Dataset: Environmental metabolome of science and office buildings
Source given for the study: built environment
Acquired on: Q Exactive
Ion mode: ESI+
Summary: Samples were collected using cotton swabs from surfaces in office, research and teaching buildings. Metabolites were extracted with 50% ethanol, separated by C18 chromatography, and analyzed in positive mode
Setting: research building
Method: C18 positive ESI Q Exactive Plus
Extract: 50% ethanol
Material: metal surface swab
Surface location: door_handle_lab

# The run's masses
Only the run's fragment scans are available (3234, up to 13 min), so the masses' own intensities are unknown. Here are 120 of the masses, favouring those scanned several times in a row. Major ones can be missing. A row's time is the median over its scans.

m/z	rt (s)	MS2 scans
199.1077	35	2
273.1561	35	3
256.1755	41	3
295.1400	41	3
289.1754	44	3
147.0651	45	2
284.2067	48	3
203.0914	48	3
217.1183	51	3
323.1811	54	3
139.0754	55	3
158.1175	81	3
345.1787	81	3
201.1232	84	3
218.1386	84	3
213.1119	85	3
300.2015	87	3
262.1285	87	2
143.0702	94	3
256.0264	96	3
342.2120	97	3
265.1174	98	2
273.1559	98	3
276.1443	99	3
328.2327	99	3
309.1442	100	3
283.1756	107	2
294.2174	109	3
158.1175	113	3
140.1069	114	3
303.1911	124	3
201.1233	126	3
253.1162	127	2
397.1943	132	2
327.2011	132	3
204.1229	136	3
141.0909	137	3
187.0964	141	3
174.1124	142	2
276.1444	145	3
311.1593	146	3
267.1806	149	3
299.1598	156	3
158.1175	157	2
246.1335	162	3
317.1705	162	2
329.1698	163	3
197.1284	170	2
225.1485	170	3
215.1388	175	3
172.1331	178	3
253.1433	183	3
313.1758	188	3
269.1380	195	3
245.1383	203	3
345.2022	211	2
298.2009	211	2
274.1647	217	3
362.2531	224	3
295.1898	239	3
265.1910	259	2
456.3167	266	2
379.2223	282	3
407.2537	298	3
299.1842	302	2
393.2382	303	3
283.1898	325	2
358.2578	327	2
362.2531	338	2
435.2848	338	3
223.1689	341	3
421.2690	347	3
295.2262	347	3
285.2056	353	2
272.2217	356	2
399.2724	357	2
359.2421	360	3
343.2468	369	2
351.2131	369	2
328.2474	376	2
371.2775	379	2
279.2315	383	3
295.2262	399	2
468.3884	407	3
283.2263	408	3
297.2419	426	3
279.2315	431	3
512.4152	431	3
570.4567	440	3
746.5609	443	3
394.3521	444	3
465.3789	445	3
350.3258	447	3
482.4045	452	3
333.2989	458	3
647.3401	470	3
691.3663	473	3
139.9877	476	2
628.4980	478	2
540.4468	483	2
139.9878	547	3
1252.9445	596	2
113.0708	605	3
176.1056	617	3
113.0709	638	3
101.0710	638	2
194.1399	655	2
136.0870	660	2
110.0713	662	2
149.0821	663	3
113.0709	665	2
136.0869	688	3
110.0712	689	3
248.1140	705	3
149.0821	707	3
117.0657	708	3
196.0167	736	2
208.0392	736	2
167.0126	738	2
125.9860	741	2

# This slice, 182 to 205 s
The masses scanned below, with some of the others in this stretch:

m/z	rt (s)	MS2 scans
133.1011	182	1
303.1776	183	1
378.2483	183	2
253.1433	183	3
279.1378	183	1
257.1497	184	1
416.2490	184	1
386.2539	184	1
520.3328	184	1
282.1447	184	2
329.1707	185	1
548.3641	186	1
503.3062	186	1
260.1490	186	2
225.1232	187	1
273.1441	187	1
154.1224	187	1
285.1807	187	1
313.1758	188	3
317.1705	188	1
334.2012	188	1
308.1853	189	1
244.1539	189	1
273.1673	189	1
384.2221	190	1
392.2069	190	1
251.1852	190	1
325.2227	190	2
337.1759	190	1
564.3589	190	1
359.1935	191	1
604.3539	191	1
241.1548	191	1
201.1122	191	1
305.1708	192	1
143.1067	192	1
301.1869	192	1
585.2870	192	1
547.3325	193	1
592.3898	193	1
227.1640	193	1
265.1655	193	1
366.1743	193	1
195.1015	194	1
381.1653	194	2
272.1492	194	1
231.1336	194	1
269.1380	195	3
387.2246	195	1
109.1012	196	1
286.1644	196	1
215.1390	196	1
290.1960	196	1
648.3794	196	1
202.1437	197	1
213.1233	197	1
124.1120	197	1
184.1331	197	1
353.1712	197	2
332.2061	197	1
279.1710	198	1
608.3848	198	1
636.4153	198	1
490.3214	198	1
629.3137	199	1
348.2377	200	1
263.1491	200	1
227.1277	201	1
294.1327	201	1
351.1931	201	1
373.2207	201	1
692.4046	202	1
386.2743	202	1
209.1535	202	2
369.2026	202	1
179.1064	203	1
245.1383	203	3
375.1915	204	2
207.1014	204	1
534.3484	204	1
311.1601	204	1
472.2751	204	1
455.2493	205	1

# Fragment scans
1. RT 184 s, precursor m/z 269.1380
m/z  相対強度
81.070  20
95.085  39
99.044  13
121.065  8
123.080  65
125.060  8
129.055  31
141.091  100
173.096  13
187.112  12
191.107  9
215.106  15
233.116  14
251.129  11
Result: Ion formula C14H21O5+; adduct and structure open. (p = 1.00).
Peaks: 233.116 C14H17O3+; 215.106 C14H15O2+; 191.107 C12H15O2+; 187.112 C13H15O+; 173.096 C12H13O+; 141.091 C8H13O2+; 129.055 C6H9O3+; 125.060 C7H9O2+; 123.080 C8H11O+; 121.065 C8H9O+; 99.044 C5H7O2+; 95.085 C7H11+; 81.070 C6H9+

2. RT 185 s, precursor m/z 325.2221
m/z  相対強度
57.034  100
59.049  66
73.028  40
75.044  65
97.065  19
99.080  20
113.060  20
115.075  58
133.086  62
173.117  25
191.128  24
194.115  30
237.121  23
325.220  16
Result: C15H33O7+; most likely C15H32O7 as [M+H]+. No structure assigned. (p = 0.93).
Candidates for C15H32O7 [M+H]+, with the chance of each: 0.12 CC(O)COCC(COCC(C)OCC(C)O)OCC(C)O; 0.05 CC(O)COC(C)COCC(O)COC(C)COC(C)CO; 0.83 something else
Peaks: 325.220 C15H33O7+ (precursor); 191.128 C9H19O4+; 173.117 C9H17O3+; 133.086 C6H13O3+; 115.075 C6H11O2+; 113.060 C6H9O2+; 99.080 C6H11O+; 97.065 C6H9O+; 75.044 C3H7O2+; 73.028 C3H5O2+; 59.049 C3H7O+; 57.034 C3H5O+

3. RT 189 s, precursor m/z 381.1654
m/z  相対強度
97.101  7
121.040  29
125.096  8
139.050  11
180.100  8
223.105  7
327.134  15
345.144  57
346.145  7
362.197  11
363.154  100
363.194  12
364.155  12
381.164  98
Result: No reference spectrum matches. Candidate ion formulas, none certain: C18H25N2O7+ 0.87. If right, neutral C18H24N2O7, [M+H]+. Under C18H25N2O7+: fragments: 363.154 C18H23N2O6+, 345.144 C18H21N2O5+, 327.134 C18H19N2O4+, 139.050 C6H7N2O2+, 125.096 C8H13O+, 121.040 C6H5N2O+, 97.101 C7H13+. Neutral losses: H2O to 363.154, 2 H2O to 345.144, 3 H2O to 327.134.

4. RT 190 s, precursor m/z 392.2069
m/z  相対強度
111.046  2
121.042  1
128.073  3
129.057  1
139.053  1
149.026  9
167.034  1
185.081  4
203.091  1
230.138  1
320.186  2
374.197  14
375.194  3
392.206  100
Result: Tentative composition C21H30NO6+. The call may need more than this one scan. (p = 0.64).
Peaks: 392.206 C21H30NO6+ (precursor); 374.197 C21H28NO5+; 320.186 C18H26NO4+; 230.138 C11H20NO4+; 203.091 C9H15O5+; 185.081 C9H13O4+; 167.034 C8H7O4+

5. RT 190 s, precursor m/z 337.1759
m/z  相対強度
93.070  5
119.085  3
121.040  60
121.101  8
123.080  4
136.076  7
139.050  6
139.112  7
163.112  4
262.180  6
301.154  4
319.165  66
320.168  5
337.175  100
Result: Level 4: C17H24N2O5 | [M+H]+.
Peaks: 337.175 C17H25N2O5+ (precursor); 319.165 C17H23N2O4+; 301.154 C17H21N2O3+; 262.180 C16H24NO2+; 163.112 C11H15O+; 139.112 C9H15O+; 139.050 C6H7N2O2+; 136.076 C8H10NO+; 123.080 C8H11O+; 121.101 C9H13+; 121.040 C6H5N2O+; 119.085 C9H11+; 93.070 C7H9+

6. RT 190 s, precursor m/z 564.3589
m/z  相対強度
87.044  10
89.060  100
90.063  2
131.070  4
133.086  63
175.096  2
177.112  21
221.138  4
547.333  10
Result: C24H50O13, seen as [M+NH4]+. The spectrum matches dodecaethylene glycol, OCCOCCOCCOCCOCCOCCOCCOCCOCCOCCOCCOCCO (MSI level 2). A positional isomer or stereoisomer could give the same spectrum.
Peaks: 547.333 C24H51O13+; 221.138 C10H21O5+; 177.112 C8H17O4+; 175.096 C8H15O4+; 133.086 C6H13O3+; 131.070 C6H11O3+; 89.060 C4H9O2+; 87.044 C4H7O2+

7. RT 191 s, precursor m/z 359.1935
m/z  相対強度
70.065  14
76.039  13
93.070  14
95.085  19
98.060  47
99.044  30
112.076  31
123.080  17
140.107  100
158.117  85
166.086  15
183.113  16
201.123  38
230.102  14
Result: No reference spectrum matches. No confident formula. Small ions: 158.117 C8H16NO2+, 140.107 C8H14NO+, 123.080 C8H11O+, 112.076 C6H10NO+, 99.044 C5H7O2+, 98.060 C5H8NO+, 95.085 C7H11+, 93.070 C7H9+, 76.039 C2H6NO2+, 70.065 C4H8N+.

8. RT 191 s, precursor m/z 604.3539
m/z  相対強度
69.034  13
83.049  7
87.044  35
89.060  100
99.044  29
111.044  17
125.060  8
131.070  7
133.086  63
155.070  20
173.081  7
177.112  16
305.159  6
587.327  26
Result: C26H54NO14+; most likely C26H50O14 as [M+NH4]+. No structure assigned. (p = 0.97).
Peaks: 587.327 C26H51O14+; 305.159 C14H25O7+; 177.112 C8H17O4+; 173.081 C8H13O4+; 155.070 C8H11O3+; 133.086 C6H13O3+; 131.070 C6H11O3+; 125.060 C7H9O2+; 111.044 C6H7O2+; 99.044 C5H7O2+; 89.060 C4H9O2+; 87.044 C4H7O2+; 83.049 C5H7O+; 69.034 C4H5O+

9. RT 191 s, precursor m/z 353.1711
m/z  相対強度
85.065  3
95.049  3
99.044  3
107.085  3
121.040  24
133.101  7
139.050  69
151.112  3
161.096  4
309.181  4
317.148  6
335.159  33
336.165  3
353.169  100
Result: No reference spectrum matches. Candidate ion formulas, none certain: C17H25N2O6+ 0.83. If right, neutral C17H24N2O6, [M+H]+. Under C17H25N2O6+: fragments: 335.159 C17H23N2O5+, 309.181 C16H25N2O4+, 161.096 C11H13O+, 151.112 C10H15O+, 139.050 C6H7N2O2+, 133.101 C10H13+, 121.040 C6H5N2O+, 107.085 C8H11+, 99.044 C5H7O2+, 95.049 C6H7O+, 85.065 C5H9O+.

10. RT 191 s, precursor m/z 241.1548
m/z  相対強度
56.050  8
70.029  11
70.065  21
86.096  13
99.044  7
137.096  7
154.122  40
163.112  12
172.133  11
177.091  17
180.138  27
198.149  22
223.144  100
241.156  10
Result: Ion formula C12H21N2O3+; adduct and structure open. (p = 0.95).
Peaks: 241.156 C12H21N2O3+ (precursor); 223.144 C12H19N2O2+; 198.149 C11H20NO2+; 180.138 C11H18NO+; 177.091 C11H13O2+; 172.133 C9H18NO2+; 163.112 C11H15O+; 154.122 C9H16NO+; 137.096 C9H13O+; 99.044 C5H7O2+; 86.096 C5H12N+; 70.065 C4H8N+; 70.029 C3H4NO+; 56.050 C3H6N+

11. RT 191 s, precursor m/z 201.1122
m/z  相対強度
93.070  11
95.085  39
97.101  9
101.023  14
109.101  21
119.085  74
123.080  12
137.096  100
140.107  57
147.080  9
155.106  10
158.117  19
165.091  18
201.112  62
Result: Ion formula C10H17O4+; adduct and structure open. Possibly formed in the source. (p = 1.00).
Peaks: 201.112 C10H17O4+ (precursor); 165.091 C10H13O2+; 155.106 C9H15O2+; 147.080 C10H11O+; 137.096 C9H13O+; 123.080 C8H11O+; 119.085 C9H11+; 109.101 C8H13+; 101.023 C4H5O3+; 97.101 C7H13+; 95.085 C7H11+; 93.070 C7H9+

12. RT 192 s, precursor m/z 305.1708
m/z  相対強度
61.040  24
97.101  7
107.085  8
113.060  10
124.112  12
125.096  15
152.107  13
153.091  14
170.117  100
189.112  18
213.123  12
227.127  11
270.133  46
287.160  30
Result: C13H25N2O6+; most likely C13H24N2O6 as [M+H]+. No structure assigned. (p = 0.99).
Peaks: 287.160 C13H23N2O5+; 270.133 C13H20NO5+; 227.127 C12H19O4+; 213.123 C10H17N2O3+; 189.112 C9H17O4+; 170.117 C9H16NO2+; 153.091 C9H13O2+; 152.107 C9H14NO+; 125.096 C8H13O+; 124.112 C8H14N+; 113.060 C6H9O2+; 107.085 C8H11+; 97.101 C7H13+

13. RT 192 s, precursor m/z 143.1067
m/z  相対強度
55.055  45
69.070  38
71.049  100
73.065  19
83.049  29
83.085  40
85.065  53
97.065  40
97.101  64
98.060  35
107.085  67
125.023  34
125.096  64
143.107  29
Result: C8H15O2+; most likely C8H14O2 as [M+H]+. No structure assigned. (p = 0.86).
Peaks: 143.107 C8H15O2+ (precursor); 125.096 C8H13O+; 107.085 C8H11+; 97.101 C7H13+; 97.065 C6H9O+; 85.065 C5H9O+; 83.085 C6H11+; 83.049 C5H7O+; 73.065 C4H9O+; 71.049 C4H7O+; 69.070 C5H9+; 55.055 C4H7+

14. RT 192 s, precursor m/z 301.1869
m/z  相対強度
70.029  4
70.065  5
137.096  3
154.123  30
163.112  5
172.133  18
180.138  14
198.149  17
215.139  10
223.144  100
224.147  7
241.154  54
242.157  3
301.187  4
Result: C13H25N4O4+ fits the precursor's mass; [M+H]+ of C13H24N4O4. Structure not assigned.
Peaks: 301.187 C13H25N4O4+ (precursor); 241.154 C12H21N2O3+; 223.144 C12H19N2O2+; 215.139 C10H19N2O3+; 198.149 C11H20NO2+; 180.138 C11H18NO+; 172.133 C9H18NO2+; 163.112 C11H15O+; 154.123 C9H16NO+; 70.065 C4H8N+; 70.029 C3H4NO+

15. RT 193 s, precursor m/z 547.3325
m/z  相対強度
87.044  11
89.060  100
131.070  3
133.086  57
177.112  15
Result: Elutes with scan 6, and together they fit one molecule, C24H50O13, as [M+NH4]+ there and [M+H]+ here. Likely dodecaethylene glycol, OCCOCCOCCOCCOCCOCCOCCOCCOCCOCCOCCOCCO (C24H50O13, [M+H]+). (p = 0.84).
Candidates for C24H50O13 [M+H]+, with the chance of each: 0.84 dodecaethylene glycol, OCCOCCOCCOCCOCCOCCOCCOCCOCCOCCOCCOCCO; 0.16 something else
Peaks: 177.112 C8H17O4+; 133.086 C6H13O3+; 89.060 C4H9O2+; 87.044 C4H7O2+

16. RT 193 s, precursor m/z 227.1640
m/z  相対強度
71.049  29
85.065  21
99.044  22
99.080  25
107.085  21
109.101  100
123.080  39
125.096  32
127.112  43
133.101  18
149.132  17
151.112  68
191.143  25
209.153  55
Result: Level 3: related to the [M+H]+ ion of 7-methylidene-10-oxo-4-propan-2-ylundec-5-enoic acid, C=C(C=CC(CCC(=O)O)C(C)C)CCC(C)=O, with -C2H2 (-26.0157 Da). Likely C13H22O3, observed as [M+H]+. The link is tentative.
Peaks: 209.153 C13H21O2+; 191.143 C13H19O+; 151.112 C10H15O+; 149.132 C11H17+; 133.101 C10H13+; 127.112 C8H15O+; 123.080 C8H11O+; 109.101 C8H13+; 107.085 C8H11+; 99.044 C5H7O2+; 85.065 C5H9O+; 71.049 C4H7O+

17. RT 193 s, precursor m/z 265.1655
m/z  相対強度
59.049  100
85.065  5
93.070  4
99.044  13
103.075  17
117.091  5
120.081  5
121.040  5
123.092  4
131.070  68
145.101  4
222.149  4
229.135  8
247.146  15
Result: C12H25O6+; most likely C12H24O6 as [M+H]+. No structure assigned. (p = 0.93).
Candidates for C12H24O6 [M+H]+, with the chance of each: 0.16 CC(O)COC(C)COC(C)COC(C)C(=O)O (in silico); 0.11 2-[2-(2-hydroxypropoxy)propoxy]propyl 2-hydroxypropanoate, CC(O)COC(C)COC(C)COC(=O)C(C)O; 0.03 CC(CO)OCC(C)OCC(C)OCC(O)C=O; 0.70 something else
Peaks: 145.101 C11H13+; 131.070 C6H11O3+; 117.091 C6H13O2+; 103.075 C5H11O2+; 99.044 C5H7O2+; 93.070 C7H9+; 85.065 C5H9O+; 59.049 C3H7O+

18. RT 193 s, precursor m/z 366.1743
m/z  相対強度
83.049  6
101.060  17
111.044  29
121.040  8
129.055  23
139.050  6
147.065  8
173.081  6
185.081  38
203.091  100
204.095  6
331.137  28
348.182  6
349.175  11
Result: C15H28NO9+; most likely C15H24O9 as [M+NH4]+. No structure assigned. (p = 0.96).
Candidates for C15H24O9 [M+NH4]+, with the chance of each: 0.30 O=C(O)CCCCC(=O)OCC(CO)OC(=O)CCCCC(=O)O; 0.10 O=C(O)CCCCC(=O)OCC(O)COC(=O)CCCCC(=O)O (in silico); 0.60 something else
Peaks: 331.137 C15H23O8+; 203.091 C9H15O5+; 185.081 C9H13O4+; 173.081 C8H13O4+; 147.065 C6H11O4+; 129.055 C6H9O3+; 111.044 C6H7O2+; 101.060 C5H9O2+; 83.049 C5H7O+

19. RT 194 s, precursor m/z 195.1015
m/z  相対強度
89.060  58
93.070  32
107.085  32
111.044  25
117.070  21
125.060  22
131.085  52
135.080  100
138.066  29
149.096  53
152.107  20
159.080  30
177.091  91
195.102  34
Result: Ion formula C11H15O3+; adduct and structure open. (p = 1.00).
Peaks: 195.102 C11H15O3+ (precursor); 177.091 C11H13O2+; 159.080 C11H11O+; 149.096 C10H13O+; 135.080 C9H11O+; 131.085 C10H11+; 125.060 C7H9O2+; 117.070 C9H9+; 111.044 C6H7O2+; 107.085 C8H11+; 93.070 C7H9+

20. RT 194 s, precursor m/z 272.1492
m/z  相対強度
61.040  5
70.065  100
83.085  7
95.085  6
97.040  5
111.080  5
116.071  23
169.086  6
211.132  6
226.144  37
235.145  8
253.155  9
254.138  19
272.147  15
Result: C13H22NO5+; most likely C13H21NO5 as [M+H]+. No structure assigned. (p = 0.97). Class: Carboxylic acids and derivatives.
Candidates for C13H21NO5 [M+H]+, with the chance of each: 0.17 O=C(O)CCCCCCC(=O)N1CCCC1C(=O)O (in silico); 0.83 something else
Peaks: 272.147 C13H22NO5+ (precursor); 254.138 C13H20NO4+; 226.144 C12H20NO3+; 211.132 C12H19O3+; 169.086 C9H13O3+; 116.071 C5H10NO2+; 111.080 C7H11O+; 95.085 C7H11+; 83.085 C6H11+; 70.065 C4H8N+

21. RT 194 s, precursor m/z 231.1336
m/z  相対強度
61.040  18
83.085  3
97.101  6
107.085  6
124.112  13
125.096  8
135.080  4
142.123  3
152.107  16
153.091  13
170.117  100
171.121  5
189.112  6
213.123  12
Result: C10H19N2O4+; most likely C10H18N2O4 as [M+H]+. No structure assigned. (p = 0.98).
Candidates for C10H18N2O4 [M+H]+, with the chance of each: 0.22 NC(=O)NC(=O)CCCCCCCC(=O)O (in silico); 0.78 something else
Peaks: 213.123 C10H17N2O3+; 189.112 C9H17O4+; 170.117 C9H16NO2+; 153.091 C9H13O2+; 152.107 C9H14NO+; 125.096 C8H13O+; 124.112 C8H14N+; 107.085 C8H11+; 97.101 C7H13+

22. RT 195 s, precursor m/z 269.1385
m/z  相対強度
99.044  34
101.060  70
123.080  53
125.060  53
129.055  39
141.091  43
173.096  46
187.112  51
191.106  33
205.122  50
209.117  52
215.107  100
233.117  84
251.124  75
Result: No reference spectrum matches. No confident formula. Neutral losses: 2 H2O to 233.117, 3 H2O to 215.107, C2H4O2 to 209.117, C6H10O4 to 123.080. Small ions: 141.091 C8H13O2+, 129.055 C6H9O3+, 125.060 C7H9O2+, 123.080 C8H11O+, 101.060 C5H9O2+, 99.044 C5H7O2+.

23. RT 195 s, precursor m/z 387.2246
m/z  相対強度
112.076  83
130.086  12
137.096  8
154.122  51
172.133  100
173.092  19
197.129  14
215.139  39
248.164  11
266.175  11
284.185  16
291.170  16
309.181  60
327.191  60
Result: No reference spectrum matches. No confident formula. Small ions: 173.092 C7H13N2O3+, 172.133 C9H18NO2+, 154.122 C9H16NO+, 137.096 C9H13O+, 130.086 C6H12NO2+, 112.076 C6H10NO+.

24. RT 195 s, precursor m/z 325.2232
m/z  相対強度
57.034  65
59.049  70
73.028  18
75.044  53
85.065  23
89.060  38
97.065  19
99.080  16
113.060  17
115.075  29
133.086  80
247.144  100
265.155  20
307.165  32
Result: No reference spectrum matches. No confident formula. Small ions: 133.086 C6H13O3+, 115.075 C6H11O2+, 113.060 C6H9O2+, 99.080 C6H11O+, 97.065 C6H9O+, 89.060 C4H9O2+, 85.065 C5H9O+, 75.044 C3H7O2+, 73.028 C3H5O2+, 59.049 C3H7O+, 57.034 C3H5O+.

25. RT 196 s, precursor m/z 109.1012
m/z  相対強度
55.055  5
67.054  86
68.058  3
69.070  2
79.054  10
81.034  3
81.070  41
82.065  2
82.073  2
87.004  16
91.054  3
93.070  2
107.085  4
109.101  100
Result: Ion formula C8H13+; adduct and structure open. Possibly formed in the source. (p = 1.00).
Peaks: 109.101 C8H13+ (precursor); 81.070 C6H9+; 79.054 C6H7+; 67.054 C5H7+; 55.055 C4H7+

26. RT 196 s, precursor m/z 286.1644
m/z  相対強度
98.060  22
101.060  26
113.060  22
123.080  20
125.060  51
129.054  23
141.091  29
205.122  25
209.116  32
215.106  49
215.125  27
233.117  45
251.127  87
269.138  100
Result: Ion formula C14H24NO5+; adduct and structure open. (p = 1.00).
Peaks: 269.138 C14H21O5+; 251.127 C14H19O4+; 233.117 C14H17O3+; 215.106 C14H15O2+; 209.116 C12H17O3+; 205.122 C13H17O2+; 141.091 C8H13O2+; 129.054 C6H9O3+; 125.060 C7H9O2+; 123.080 C8H11O+; 113.060 C6H9O2+; 101.060 C5H9O2+

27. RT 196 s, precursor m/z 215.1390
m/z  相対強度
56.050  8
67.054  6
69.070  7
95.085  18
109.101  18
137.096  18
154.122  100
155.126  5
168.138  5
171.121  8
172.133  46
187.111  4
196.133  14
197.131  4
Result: C10H19N2O3+; most likely C10H18N2O3 as [M+H]+. No structure assigned. (p = 0.91).
Candidates for C10H18N2O3 [M+H]+, with the chance of each: 0.38 Dethiobiotin, CC1NC(=O)NC1CCCCCC(=O)O; 0.04 2-[1-[(carbamoylamino)methyl]cyclohexyl]acetic acid, NC(=O)NCC1(CC(=O)O)CCCCC1; 0.58 something else
Peaks: 172.133 C9H18NO2+; 154.122 C9H16NO+; 137.096 C9H13O+; 109.101 C8H13+; 95.085 C7H11+; 69.070 C5H9+; 67.054 C5H7+; 56.050 C3H6N+

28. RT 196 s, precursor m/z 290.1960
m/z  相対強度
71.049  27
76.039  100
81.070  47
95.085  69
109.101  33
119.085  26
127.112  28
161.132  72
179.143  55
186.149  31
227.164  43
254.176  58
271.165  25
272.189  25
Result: C14H28NO5+; most likely C14H27NO5 as [M+H]+. No structure assigned. (p = 0.94).
Peaks: 254.176 C14H24NO3+; 227.164 C13H23O3+; 186.149 C10H20NO2+; 179.143 C12H19O+; 161.132 C12H17+; 127.112 C8H15O+; 119.085 C9H11+; 109.101 C8H13+; 95.085 C7H11+; 81.070 C6H9+; 76.039 C2H6NO2+; 71.049 C4H7O+

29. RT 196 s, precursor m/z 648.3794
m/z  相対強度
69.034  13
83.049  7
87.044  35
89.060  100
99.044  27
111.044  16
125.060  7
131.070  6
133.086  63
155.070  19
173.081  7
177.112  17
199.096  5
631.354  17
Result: C28H58NO15+; most likely C28H54O15 as [M+NH4]+. No structure assigned. (p = 0.97).
Candidates for C28H54O15 [M+NH4]+, with the chance of each: 0.14 OCCOCCOCCOCCOCCOCCOC1COC2C(OCCOCCOCCOCCOCCO)COC12 (in silico); 0.86 something else
Peaks: 631.354 C28H55O15+; 199.096 C10H15O4+; 177.112 C8H17O4+; 173.081 C8H13O4+; 155.070 C8H11O3+; 133.086 C6H13O3+; 131.070 C6H11O3+; 125.060 C7H9O2+; 111.044 C6H7O2+; 99.044 C5H7O2+; 89.060 C4H9O2+; 87.044 C4H7O2+; 83.049 C5H7O+; 69.034 C4H5O+

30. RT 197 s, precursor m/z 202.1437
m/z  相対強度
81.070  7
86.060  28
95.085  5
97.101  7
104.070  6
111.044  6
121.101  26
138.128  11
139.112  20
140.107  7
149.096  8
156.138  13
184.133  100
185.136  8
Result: Tentatively 10-amino-10-oxodecanoic acid, NC(=O)CCCCCCCCC(=O)O (C10H19NO3, [M+H]+). (p = 0.60). Class: Fatty Acyls.
Candidates for C10H19NO3 [M+H]+, with the chance of each: 0.60 10-amino-10-oxodecanoic acid, NC(=O)CCCCCCCCC(=O)O; 0.08 8-amino-3,6-dimethyl-8-oxooctanoic acid, CC(CCC(C)CC(=O)O)CC(N)=O; 0.32 something else
Peaks: 184.133 C10H18NO2+; 156.138 C9H18NO+; 149.096 C10H13O+; 140.107 C8H14NO+; 139.112 C9H15O+; 138.128 C9H16N+; 121.101 C9H13+; 111.044 C6H7O2+; 104.070 C4H10NO2+; 97.101 C7H13+; 95.085 C7H11+; 86.060 C4H8NO+; 81.070 C6H9+

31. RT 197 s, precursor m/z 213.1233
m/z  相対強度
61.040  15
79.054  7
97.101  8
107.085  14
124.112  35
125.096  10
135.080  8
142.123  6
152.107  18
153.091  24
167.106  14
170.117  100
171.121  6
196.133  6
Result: Tentative composition C10H17N2O3+. (p = 0.86).
Peaks: 170.117 C9H16NO2+; 153.091 C9H13O2+; 152.107 C9H14NO+; 142.123 C8H16NO+; 135.080 C9H11O+; 125.096 C8H13O+; 124.112 C8H14N+; 107.085 C8H11+; 97.101 C7H13+; 79.054 C6H7+

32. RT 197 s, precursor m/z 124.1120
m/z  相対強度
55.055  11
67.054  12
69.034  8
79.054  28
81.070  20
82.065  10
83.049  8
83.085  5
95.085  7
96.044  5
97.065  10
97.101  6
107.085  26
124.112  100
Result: Ion formula C8H14N+; adduct and structure open. (p = 0.95).
Peaks: 124.112 C8H14N+ (precursor); 107.085 C8H11+; 97.101 C7H13+; 95.085 C7H11+; 83.085 C6H11+; 82.065 C5H8N+; 81.070 C6H9+; 79.054 C6H7+; 67.054 C5H7+; 55.055 C4H7+

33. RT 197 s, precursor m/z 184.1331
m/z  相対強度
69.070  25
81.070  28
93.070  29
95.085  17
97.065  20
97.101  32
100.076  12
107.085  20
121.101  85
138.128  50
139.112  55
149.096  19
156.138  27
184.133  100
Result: Elutes with scan 30, and together they fit one molecule, C10H19NO3, as [M+H]+ there and [M+H-H2O]+ here. That would make the ion C10H18NO2+.
Peaks: 184.133 C10H18NO2+ (precursor); 156.138 C9H18NO+; 149.096 C10H13O+; 139.112 C9H15O+; 138.128 C9H16N+; 121.101 C9H13+; 107.085 C8H11+; 100.076 C5H10NO+; 97.101 C7H13+; 97.065 C6H9O+; 95.085 C7H11+; 93.070 C7H9+; 81.070 C6H9+; 69.070 C5H9+

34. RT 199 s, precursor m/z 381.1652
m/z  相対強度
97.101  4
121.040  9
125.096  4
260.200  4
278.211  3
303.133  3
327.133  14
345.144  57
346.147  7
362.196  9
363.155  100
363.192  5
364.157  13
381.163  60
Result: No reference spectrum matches. Candidate ion formulas, none certain: C18H25N2O7+ 0.86. If right, neutral C18H24N2O7, [M+H]+. Under C18H25N2O7+: assigned ions: 363.155 C18H23N2O6+, 345.144 C18H21N2O5+, 327.133 C18H19N2O4+, 125.096 C8H13O+, 121.040 C6H5N2O+, 97.101 C7H13+. Neutral losses: H2O to 363.155, 2 H2O to 345.144, 3 H2O to 327.133.

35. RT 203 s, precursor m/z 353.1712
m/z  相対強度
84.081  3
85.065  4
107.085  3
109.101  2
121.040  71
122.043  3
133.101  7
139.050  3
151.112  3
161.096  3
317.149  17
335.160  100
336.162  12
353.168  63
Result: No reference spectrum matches. Candidate ion formulas, none certain: C17H25N2O6+ 0.74. If right, neutral C17H24N2O6, [M+H]+. Under C17H25N2O6+: peaks explained: 335.160 C17H23N2O5+, 317.149 C17H21N2O4+, 133.101 C10H13+, 121.040 C6H5N2O+, 85.065 C5H9O+.

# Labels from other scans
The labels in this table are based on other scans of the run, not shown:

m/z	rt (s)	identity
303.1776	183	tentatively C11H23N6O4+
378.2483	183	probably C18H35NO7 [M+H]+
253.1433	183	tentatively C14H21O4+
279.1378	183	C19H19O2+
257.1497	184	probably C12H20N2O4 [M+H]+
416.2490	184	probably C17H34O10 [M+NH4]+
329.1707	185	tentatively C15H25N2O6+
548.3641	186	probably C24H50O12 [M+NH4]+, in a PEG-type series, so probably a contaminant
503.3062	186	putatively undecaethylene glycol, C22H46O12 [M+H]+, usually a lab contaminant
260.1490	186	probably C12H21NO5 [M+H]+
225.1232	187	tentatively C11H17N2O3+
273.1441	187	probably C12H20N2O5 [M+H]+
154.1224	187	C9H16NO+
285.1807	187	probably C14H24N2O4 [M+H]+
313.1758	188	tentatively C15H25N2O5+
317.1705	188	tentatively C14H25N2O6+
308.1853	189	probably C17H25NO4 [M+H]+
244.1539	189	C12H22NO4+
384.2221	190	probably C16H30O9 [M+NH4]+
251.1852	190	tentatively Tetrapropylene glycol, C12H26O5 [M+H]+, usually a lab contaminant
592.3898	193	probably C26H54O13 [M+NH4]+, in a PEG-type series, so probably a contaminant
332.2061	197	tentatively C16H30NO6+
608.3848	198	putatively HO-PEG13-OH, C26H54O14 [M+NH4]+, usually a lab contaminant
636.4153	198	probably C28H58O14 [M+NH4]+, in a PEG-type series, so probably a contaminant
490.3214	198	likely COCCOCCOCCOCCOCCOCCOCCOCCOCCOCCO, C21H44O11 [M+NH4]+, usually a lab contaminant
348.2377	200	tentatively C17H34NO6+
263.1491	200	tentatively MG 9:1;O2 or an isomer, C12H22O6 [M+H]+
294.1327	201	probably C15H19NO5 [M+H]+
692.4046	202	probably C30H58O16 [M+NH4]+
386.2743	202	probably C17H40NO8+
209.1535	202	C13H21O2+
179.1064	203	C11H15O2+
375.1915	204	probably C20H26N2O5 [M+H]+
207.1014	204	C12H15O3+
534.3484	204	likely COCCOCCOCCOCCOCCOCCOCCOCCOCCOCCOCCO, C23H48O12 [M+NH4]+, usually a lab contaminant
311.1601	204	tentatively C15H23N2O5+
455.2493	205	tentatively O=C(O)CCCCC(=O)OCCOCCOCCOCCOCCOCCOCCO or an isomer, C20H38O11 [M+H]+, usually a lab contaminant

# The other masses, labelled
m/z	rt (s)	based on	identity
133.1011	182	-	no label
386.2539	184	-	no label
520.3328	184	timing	probably [M+NH4]+ of the molecule that gives 503.3062 (putatively undecaethylene glycol), usually a lab contaminant
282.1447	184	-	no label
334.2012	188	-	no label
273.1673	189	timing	probably [M+Na]+ of the molecule that gives 251.1852 (tentatively Tetrapropylene glycol), usually a lab contaminant
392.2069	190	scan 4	tentatively C21H30NO6+
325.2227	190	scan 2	probably C15H32O7 [M+H]+
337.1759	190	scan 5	probably C17H24N2O5 [M+H]+
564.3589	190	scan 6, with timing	probably [M+NH4]+ of the molecule that gives 547.3325 (likely dodecaethylene glycol), usually a lab contaminant
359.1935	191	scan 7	no label
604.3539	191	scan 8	probably C26H50O14 [M+NH4]+
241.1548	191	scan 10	C12H21N2O3+
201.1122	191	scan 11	C10H17O4+
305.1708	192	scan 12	probably C13H24N2O6 [M+H]+
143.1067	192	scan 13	probably C8H14O2 [M+H]+
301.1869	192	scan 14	probably C13H24N4O4 [M+H]+
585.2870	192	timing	probably [M+K]+ of the molecule that gives 547.3325 (likely dodecaethylene glycol), usually a lab contaminant
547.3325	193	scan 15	likely dodecaethylene glycol, C24H50O13 [M+H]+, usually a lab contaminant
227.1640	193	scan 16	probably C13H22O3 [M+H]+
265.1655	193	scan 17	probably C12H24O6 [M+H]+
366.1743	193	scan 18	probably C15H24O9 [M+NH4]+
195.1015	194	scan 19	C11H15O3+
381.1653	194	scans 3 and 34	no label
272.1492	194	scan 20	probably C13H21NO5 [M+H]+
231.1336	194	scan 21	probably C10H18N2O4 [M+H]+
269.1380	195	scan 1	C14H21O5+
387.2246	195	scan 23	no label
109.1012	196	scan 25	C8H13+
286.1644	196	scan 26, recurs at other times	C14H24NO5+ (perhaps background, or a peak's tail)
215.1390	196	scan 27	probably C10H18N2O3 [M+H]+
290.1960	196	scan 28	probably C14H27NO5 [M+H]+
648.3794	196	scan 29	probably C28H54O15 [M+NH4]+
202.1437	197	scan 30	tentatively 10-amino-10-oxodecanoic acid, C10H19NO3 [M+H]+
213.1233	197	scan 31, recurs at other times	tentatively C10H17N2O3+ (perhaps background, or a peak's tail)
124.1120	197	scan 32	C8H14N+
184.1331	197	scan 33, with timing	probably [M+H-H2O]+ of the molecule that gives 202.1437 (tentatively 10-amino-10-oxodecanoic acid)
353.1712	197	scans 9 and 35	no label
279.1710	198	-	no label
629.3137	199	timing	probably [M+K]+ of the molecule that gives 608.3848 (putatively HO-PEG13-OH), usually a lab contaminant
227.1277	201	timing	probably [M+H-2H2O]+ of the molecule that gives 263.1491 (tentatively MG 9:1;O2 or an isomer)
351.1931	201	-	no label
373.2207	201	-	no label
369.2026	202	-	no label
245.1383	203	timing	probably [M+H-H2O]+ of the molecule that gives 263.1491 (tentatively MG 9:1;O2 or an isomer)
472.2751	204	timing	probably [M+NH4]+ of the molecule that gives 455.2493 (tentatively O=C(O)CCCCC(=O)OCCOCCOCCOCCOCCOCCOCCO or an isomer), usually a lab contaminant

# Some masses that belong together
- At 186 s, 2 masses probably come from one molecule, putatively undecaethylene glycol (C22H46O12), usually a lab contaminant: 503.3062 [M+H]+ and 520.3328 [M+NH4]+.
- At 190 s, 2 masses probably come from one molecule, tentatively Tetrapropylene glycol (C12H26O5), usually a lab contaminant: 251.1852 [M+H]+ and 273.1673 [M+Na]+.
- At 193 s, 3 masses probably come from one molecule, likely dodecaethylene glycol (C24H50O13), usually a lab contaminant: 547.3325 [M+H]+, 564.3589 [M+NH4]+ and 585.2870 [M+K]+.
- At 197 s, 2 masses probably come from one molecule, tentatively 10-amino-10-oxodecanoic acid (C10H19NO3): 202.1437 [M+H]+ and 184.1331 [M+H-H2O]+.
- At 198 s, 2 masses probably come from one molecule, putatively HO-PEG13-OH (C26H54O14), usually a lab contaminant: 608.3848 [M+NH4]+ and 629.3137 [M+K]+.
- At 200 s, 3 masses probably come from one molecule, tentatively MG 9:1;O2 or an isomer (C12H22O6): 263.1491 [M+H]+, 245.1383 [M+H-H2O]+ and 227.1277 [M+H-2H2O]+.
- At 205 s, 2 masses probably come from one molecule, tentatively O=C(O)CCCCC(=O)OCCOCCOCCOCCOCCOCCOCCO or an isomer (C20H38O11), usually a lab contaminant: 455.2493 [M+H]+ and 472.2751 [M+NH4]+.